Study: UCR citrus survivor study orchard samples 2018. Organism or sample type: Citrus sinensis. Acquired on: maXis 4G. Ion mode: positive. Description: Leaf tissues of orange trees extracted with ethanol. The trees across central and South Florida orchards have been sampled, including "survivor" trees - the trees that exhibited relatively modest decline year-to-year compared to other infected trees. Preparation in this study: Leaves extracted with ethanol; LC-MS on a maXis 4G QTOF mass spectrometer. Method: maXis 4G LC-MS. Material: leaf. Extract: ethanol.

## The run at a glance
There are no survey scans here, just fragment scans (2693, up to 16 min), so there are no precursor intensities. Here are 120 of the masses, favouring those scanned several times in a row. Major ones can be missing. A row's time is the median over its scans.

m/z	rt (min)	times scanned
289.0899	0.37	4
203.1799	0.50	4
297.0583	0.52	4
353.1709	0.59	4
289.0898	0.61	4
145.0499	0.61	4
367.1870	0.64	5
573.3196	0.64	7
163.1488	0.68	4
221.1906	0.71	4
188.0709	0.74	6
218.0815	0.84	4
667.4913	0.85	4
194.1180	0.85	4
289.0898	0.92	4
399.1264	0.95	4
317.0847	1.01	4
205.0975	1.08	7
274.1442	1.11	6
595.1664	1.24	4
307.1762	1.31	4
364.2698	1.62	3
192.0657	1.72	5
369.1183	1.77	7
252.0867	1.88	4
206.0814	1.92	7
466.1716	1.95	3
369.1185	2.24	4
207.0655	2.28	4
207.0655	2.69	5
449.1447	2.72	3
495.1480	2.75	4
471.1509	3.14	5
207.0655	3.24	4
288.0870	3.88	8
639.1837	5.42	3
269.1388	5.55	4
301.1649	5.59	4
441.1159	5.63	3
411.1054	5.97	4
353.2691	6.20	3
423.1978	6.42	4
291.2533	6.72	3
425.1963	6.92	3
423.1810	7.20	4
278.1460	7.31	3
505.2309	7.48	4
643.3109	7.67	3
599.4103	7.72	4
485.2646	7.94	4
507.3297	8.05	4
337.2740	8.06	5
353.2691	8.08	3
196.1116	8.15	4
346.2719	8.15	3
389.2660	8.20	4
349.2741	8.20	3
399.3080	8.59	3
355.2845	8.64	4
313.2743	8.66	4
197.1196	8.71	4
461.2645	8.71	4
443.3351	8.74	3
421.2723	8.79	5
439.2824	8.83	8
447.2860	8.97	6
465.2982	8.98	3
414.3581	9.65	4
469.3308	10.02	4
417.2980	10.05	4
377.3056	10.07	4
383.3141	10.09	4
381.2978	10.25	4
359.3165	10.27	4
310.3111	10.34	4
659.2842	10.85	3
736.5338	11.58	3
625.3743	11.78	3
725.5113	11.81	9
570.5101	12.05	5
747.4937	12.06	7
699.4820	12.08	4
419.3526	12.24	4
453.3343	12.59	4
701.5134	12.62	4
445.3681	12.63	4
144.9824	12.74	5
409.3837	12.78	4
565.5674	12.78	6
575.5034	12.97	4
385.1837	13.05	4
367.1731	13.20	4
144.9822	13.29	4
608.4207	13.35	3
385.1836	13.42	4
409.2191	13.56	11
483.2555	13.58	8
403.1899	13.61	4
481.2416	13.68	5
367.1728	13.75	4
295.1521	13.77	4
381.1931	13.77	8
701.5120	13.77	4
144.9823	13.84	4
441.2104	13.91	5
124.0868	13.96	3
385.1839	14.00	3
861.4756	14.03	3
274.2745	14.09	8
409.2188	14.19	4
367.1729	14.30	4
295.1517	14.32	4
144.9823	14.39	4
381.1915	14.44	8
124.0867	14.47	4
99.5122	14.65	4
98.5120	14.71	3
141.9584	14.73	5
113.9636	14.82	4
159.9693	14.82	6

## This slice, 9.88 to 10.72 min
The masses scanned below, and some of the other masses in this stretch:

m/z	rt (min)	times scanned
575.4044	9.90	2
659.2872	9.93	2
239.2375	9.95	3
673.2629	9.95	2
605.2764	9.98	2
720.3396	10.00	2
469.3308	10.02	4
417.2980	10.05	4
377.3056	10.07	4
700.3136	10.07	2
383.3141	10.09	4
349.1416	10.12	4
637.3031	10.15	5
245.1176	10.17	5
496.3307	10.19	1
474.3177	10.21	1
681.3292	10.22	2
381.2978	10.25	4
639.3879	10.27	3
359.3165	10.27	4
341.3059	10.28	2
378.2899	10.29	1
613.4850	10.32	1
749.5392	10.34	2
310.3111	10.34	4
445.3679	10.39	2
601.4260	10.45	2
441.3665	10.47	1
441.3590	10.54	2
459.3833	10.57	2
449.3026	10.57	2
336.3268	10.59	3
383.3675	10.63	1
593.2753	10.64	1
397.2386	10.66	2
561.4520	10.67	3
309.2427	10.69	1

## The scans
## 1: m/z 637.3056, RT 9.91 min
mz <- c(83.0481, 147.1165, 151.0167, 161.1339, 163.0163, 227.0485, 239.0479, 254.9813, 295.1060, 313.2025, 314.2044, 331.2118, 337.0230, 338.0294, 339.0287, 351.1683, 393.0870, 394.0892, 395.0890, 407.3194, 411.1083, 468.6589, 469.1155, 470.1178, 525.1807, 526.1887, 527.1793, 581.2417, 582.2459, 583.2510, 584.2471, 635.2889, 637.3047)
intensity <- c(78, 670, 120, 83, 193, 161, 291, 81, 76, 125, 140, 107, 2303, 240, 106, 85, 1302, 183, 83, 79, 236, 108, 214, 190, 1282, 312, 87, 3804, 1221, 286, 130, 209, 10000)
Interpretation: Tentative composition C33H51O8P2+. Confidence 0.58.
Ranked candidates for C33H50O8P2 [M+H]+:
  0.47 CC(C)(C)c1ccc(OP2(=O)OCC3(CO2)COP(=O)(Oc2ccc(C(C)(C)C)cc2C(C)(C)C)OC3)c(C(C)(C)C)c1
  0.53 other
Fragment ions:
  147.1165: C11H15+
  163.0163: C5H8O4P+
  239.0479: C11H12O4P+
  337.0230: C11H15O8P2+
  393.0870: C15H23O8P2+
  525.1807: C25H35O8P2+
  581.2417: C29H43O8P2+
  637.3047: precursor

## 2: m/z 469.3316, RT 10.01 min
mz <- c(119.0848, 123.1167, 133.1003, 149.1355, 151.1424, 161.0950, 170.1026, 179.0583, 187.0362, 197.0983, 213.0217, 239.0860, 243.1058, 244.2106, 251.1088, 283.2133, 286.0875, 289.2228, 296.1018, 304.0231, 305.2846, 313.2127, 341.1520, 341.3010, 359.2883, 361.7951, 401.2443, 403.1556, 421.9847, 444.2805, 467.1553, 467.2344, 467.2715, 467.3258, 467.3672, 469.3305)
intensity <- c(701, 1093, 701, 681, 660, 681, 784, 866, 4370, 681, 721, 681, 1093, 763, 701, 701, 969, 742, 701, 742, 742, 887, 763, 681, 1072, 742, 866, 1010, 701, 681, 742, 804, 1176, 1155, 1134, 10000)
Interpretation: Tentative composition C30H45O4+. A better scan would help confirm this.

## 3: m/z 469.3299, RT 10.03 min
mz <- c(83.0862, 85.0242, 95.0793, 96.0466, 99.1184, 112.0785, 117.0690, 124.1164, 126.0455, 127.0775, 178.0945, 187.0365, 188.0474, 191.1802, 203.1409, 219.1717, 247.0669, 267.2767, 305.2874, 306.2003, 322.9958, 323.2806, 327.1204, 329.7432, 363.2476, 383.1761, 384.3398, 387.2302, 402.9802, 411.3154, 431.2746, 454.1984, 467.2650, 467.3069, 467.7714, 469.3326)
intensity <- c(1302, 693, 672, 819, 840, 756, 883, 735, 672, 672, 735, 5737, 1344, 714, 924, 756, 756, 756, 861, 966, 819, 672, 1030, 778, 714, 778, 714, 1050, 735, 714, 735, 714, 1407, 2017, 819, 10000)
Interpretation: Tentative composition C30H45O4+. A better scan would help confirm this.

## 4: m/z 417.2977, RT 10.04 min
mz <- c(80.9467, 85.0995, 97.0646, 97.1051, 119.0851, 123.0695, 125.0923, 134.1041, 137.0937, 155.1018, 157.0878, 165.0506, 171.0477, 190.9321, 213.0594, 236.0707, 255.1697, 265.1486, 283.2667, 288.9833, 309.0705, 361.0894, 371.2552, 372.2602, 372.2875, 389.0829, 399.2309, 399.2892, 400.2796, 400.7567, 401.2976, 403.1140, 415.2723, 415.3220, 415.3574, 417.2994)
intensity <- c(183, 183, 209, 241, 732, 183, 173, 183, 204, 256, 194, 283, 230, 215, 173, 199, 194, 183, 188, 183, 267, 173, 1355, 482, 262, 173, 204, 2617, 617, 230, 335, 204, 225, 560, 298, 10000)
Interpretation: Tentative composition C24H42NaO4+.

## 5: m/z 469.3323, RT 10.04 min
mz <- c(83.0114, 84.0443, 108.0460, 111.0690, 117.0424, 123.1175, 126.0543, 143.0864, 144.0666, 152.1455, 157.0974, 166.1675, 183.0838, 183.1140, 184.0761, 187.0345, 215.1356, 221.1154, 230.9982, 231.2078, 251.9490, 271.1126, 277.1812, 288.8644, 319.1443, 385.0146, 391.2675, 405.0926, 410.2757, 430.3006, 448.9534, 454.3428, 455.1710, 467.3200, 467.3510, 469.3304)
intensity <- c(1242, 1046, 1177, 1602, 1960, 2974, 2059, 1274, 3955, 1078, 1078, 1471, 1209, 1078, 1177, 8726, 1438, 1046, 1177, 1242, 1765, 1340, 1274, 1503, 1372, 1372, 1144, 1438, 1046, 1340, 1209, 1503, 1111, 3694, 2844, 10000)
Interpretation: Tentative composition C30H45O4+. A better scan would help confirm this. Some main peaks are unassigned, so the spectrum may be mixed.

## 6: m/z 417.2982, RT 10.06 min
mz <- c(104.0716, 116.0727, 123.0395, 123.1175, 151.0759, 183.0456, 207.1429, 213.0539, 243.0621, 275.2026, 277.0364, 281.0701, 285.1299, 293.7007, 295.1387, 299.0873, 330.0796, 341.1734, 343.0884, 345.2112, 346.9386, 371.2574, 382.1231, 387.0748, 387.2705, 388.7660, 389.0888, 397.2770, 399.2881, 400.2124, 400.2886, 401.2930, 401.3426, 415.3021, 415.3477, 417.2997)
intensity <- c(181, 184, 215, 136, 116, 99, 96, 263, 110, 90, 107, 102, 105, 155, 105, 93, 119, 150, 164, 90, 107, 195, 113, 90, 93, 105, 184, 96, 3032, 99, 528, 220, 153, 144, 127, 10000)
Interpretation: Tentative composition C24H42NaO4+. Confidence 0.60.
Fragment ions:
  123.1175: C9H15+
  399.2881: C24H40NaO3+
  417.2997: precursor

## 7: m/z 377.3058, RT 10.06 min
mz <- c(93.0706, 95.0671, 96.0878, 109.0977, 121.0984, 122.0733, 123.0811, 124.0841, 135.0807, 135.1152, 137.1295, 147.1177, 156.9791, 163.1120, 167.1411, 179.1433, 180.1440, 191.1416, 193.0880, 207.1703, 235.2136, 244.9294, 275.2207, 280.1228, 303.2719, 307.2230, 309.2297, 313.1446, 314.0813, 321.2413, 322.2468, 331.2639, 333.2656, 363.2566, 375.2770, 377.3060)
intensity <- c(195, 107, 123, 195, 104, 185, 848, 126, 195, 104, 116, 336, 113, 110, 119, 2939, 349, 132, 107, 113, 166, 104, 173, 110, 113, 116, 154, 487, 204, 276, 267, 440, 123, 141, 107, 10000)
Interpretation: Tentative composition C24H41O3+. Confidence 0.86.
Fragment ions:
  93.0706: C7H9+
  123.0811: C8H11O+
  135.0807: C9H11O+
  147.1177: C11H15+
  179.1433: C12H19O+
  321.2413: C20H33O3+
  331.2639: C22H35O2+
  377.3060: precursor

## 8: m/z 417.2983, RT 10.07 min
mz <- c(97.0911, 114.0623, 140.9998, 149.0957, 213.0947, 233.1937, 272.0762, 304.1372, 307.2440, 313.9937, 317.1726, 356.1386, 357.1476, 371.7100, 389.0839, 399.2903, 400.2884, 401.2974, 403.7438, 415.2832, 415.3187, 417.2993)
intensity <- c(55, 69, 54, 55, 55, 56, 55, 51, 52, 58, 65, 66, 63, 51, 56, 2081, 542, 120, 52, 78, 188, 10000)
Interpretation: Tentative composition C24H42NaO4+. A better scan would help confirm this.

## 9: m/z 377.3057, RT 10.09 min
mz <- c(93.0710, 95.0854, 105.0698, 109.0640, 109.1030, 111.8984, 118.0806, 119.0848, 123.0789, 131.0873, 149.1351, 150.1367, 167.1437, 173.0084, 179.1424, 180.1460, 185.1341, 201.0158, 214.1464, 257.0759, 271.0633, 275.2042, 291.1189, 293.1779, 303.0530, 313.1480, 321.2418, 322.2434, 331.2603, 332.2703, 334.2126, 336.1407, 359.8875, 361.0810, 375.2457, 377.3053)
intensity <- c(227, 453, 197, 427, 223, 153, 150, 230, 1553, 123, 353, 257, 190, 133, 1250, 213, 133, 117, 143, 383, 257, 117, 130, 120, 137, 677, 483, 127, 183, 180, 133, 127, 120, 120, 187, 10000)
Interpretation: Tentative composition C24H41O3+.

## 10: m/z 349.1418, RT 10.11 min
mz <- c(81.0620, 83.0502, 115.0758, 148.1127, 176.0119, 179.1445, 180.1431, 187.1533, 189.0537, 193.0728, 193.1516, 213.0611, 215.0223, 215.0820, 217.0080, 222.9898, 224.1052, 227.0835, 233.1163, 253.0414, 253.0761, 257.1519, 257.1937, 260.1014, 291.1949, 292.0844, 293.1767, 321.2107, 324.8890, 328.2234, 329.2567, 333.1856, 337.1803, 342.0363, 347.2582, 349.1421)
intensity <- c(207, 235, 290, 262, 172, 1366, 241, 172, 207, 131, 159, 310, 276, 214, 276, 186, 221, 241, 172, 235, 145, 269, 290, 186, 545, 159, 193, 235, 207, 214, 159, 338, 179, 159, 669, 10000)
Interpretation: Tentative composition C20H22NaO4+. A better scan would help confirm this.

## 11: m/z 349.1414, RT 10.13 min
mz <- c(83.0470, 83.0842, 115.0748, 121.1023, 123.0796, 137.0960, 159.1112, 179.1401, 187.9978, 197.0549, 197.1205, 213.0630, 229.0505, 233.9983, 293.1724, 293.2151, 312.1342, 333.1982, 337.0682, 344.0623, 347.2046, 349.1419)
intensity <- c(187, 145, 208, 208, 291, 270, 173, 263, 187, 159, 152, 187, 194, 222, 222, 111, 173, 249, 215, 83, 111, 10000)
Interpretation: Tentative composition C20H22NaO4+. A better scan would help confirm this.

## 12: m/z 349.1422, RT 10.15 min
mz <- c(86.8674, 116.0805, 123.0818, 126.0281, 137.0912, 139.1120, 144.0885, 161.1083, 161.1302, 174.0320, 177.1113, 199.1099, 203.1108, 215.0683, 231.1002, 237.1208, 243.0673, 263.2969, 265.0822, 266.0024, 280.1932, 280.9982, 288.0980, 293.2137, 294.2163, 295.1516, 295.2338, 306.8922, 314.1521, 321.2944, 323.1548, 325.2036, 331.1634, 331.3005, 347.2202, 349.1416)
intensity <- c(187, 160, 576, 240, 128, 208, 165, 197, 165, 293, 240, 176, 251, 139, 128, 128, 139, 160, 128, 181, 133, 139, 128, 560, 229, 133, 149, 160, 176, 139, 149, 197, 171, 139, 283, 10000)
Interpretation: Tentative composition C20H22NaO4+. A better scan would help confirm this.

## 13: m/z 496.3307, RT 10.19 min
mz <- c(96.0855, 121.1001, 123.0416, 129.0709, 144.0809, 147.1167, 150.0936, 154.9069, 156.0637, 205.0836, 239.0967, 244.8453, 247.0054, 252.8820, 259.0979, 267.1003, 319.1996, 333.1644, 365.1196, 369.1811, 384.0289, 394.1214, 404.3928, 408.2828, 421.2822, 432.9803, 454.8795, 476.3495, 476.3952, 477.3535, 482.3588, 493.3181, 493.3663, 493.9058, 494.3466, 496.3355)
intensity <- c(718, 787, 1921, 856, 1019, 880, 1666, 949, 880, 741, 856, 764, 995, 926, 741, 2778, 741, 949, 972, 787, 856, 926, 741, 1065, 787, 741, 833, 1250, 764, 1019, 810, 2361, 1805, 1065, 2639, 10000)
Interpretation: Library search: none. No formula scored well. By mass alone: 147.1167 C11H15+, 144.0809 C10H10N+.

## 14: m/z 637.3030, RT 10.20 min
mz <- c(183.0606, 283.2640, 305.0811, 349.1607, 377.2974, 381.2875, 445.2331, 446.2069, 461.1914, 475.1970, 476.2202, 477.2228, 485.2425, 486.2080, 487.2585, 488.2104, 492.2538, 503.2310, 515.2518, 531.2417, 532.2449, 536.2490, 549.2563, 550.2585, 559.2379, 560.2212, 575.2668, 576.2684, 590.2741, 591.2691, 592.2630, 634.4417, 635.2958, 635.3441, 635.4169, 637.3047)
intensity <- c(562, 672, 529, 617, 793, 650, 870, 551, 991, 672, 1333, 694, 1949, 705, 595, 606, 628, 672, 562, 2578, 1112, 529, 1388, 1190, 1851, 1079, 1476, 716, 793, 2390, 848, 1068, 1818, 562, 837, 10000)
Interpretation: Likely formula C37H40N4O6 ([M+H]+, ion C37H41N4O6+). Confidence 0.76.
Fragment ions:
  183.0606: C4H11N2O6+
  445.2331: C24H33N2O6+
  446.2069: C26H28N3O4+
  461.1914: C35H25O+
  475.1970: C26H27N4O5+
  485.2425: C30H33N2O4+
  486.2080: C33H28NO3+
  487.2585: C30H35N2O4+
  488.2104: C32H28N2O3+•
  492.2538: C33H34NO3+
  531.2417: C35H33NO4+•
  550.2585: C35H36NO5+
  559.2379: C36H33NO5+•
  637.3047: precursor

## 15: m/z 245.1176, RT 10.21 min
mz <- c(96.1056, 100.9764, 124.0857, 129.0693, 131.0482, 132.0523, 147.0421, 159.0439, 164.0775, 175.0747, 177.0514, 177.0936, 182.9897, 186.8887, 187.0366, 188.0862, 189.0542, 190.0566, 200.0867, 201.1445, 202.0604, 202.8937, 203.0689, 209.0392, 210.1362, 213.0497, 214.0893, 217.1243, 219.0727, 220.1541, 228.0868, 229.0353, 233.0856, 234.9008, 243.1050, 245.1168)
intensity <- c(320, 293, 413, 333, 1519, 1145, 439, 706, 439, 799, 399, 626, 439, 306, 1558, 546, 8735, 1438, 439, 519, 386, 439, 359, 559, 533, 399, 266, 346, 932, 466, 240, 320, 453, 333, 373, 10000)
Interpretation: Tentatively Osthole, COc1ccc2ccc(=O)oc2c1CC=C(C)C (C15H16O3, [M+H]+). Confidence 0.57.
Ranked candidates:
  0.57 Osthole, COc1ccc2ccc(=O)oc2c1CC=C(C)C as [M+H]+
  0.05 7-methoxy-8-pent-2-enylchromen-2-one, CCC=CCc1c(OC)ccc2ccc(=O)oc12 as [M+H]+
  0.04 Osthol, COc1ccc2ccc(=O)oc2c1CCC(C)(C)O as [M+H-H2O]+
  0.03 7-methoxy-8-(3-methylbut-3-enyl)chromen-2-one, C=C(C)CCc1c(OC)ccc2ccc(=O)oc12 as [M+H]+
  0.31 other
Fragment ions:
  159.0439: C10H7O2+
  175.0747: C11H11O2+
  189.0542: C11H9O3+
  245.1168: precursor

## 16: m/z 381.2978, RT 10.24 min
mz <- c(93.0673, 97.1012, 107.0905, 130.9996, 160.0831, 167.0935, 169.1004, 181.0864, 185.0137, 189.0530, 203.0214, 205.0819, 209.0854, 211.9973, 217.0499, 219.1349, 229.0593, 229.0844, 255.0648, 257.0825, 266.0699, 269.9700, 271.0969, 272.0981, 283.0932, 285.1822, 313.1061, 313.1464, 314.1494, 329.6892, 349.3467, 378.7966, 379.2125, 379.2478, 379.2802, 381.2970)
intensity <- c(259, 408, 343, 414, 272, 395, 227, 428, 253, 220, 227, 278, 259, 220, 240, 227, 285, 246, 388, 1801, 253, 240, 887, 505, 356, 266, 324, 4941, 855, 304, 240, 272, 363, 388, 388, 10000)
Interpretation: Ion formula C21H42NaO4+; adduct and structure open. Another ion of the same compound would help confirm this.

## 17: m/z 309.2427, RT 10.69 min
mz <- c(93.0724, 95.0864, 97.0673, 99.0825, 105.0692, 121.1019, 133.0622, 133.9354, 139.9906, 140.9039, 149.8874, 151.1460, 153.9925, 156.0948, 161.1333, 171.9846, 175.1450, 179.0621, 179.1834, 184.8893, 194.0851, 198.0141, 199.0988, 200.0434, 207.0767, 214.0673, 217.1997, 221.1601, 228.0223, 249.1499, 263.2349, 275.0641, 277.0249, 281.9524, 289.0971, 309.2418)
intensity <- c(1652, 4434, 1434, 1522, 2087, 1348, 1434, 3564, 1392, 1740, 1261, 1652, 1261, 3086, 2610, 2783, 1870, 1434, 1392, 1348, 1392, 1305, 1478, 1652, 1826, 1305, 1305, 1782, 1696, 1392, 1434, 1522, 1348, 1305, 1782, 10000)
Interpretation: Tentative composition C19H33O3+. Some main peaks are unassigned, so the spectrum may be mixed.

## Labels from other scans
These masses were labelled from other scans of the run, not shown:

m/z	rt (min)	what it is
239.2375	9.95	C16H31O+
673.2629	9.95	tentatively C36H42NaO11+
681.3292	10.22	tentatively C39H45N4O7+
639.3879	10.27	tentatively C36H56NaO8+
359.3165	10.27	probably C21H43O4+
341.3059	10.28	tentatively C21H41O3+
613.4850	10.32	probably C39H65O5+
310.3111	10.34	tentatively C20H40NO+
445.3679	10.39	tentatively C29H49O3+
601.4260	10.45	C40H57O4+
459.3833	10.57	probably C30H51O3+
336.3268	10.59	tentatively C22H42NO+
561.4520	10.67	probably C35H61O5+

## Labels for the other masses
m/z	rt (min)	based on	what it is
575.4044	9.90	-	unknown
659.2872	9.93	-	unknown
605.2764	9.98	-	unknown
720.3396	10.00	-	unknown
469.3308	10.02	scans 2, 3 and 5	tentatively C30H45O4+
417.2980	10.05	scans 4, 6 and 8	tentatively C24H42NaO4+
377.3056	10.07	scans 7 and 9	tentatively C24H41O3+
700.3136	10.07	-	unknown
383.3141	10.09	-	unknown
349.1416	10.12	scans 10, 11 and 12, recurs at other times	tentatively C20H22NaO4+ (perhaps background, or a peak's tail)
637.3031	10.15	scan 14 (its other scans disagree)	probably C37H40N4O6 [M+H]+
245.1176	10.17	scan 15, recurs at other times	tentatively Osthole, C15H16O3 [M+H]+ (perhaps background, or a peak's tail)
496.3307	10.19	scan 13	unknown
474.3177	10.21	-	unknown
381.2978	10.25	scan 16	probably C21H42NaO4+
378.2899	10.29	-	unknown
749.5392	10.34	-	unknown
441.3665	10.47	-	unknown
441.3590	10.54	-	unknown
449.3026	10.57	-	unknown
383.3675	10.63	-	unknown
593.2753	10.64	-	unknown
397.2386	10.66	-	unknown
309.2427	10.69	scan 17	tentatively C19H33O3+ (the spectrum may be mixed)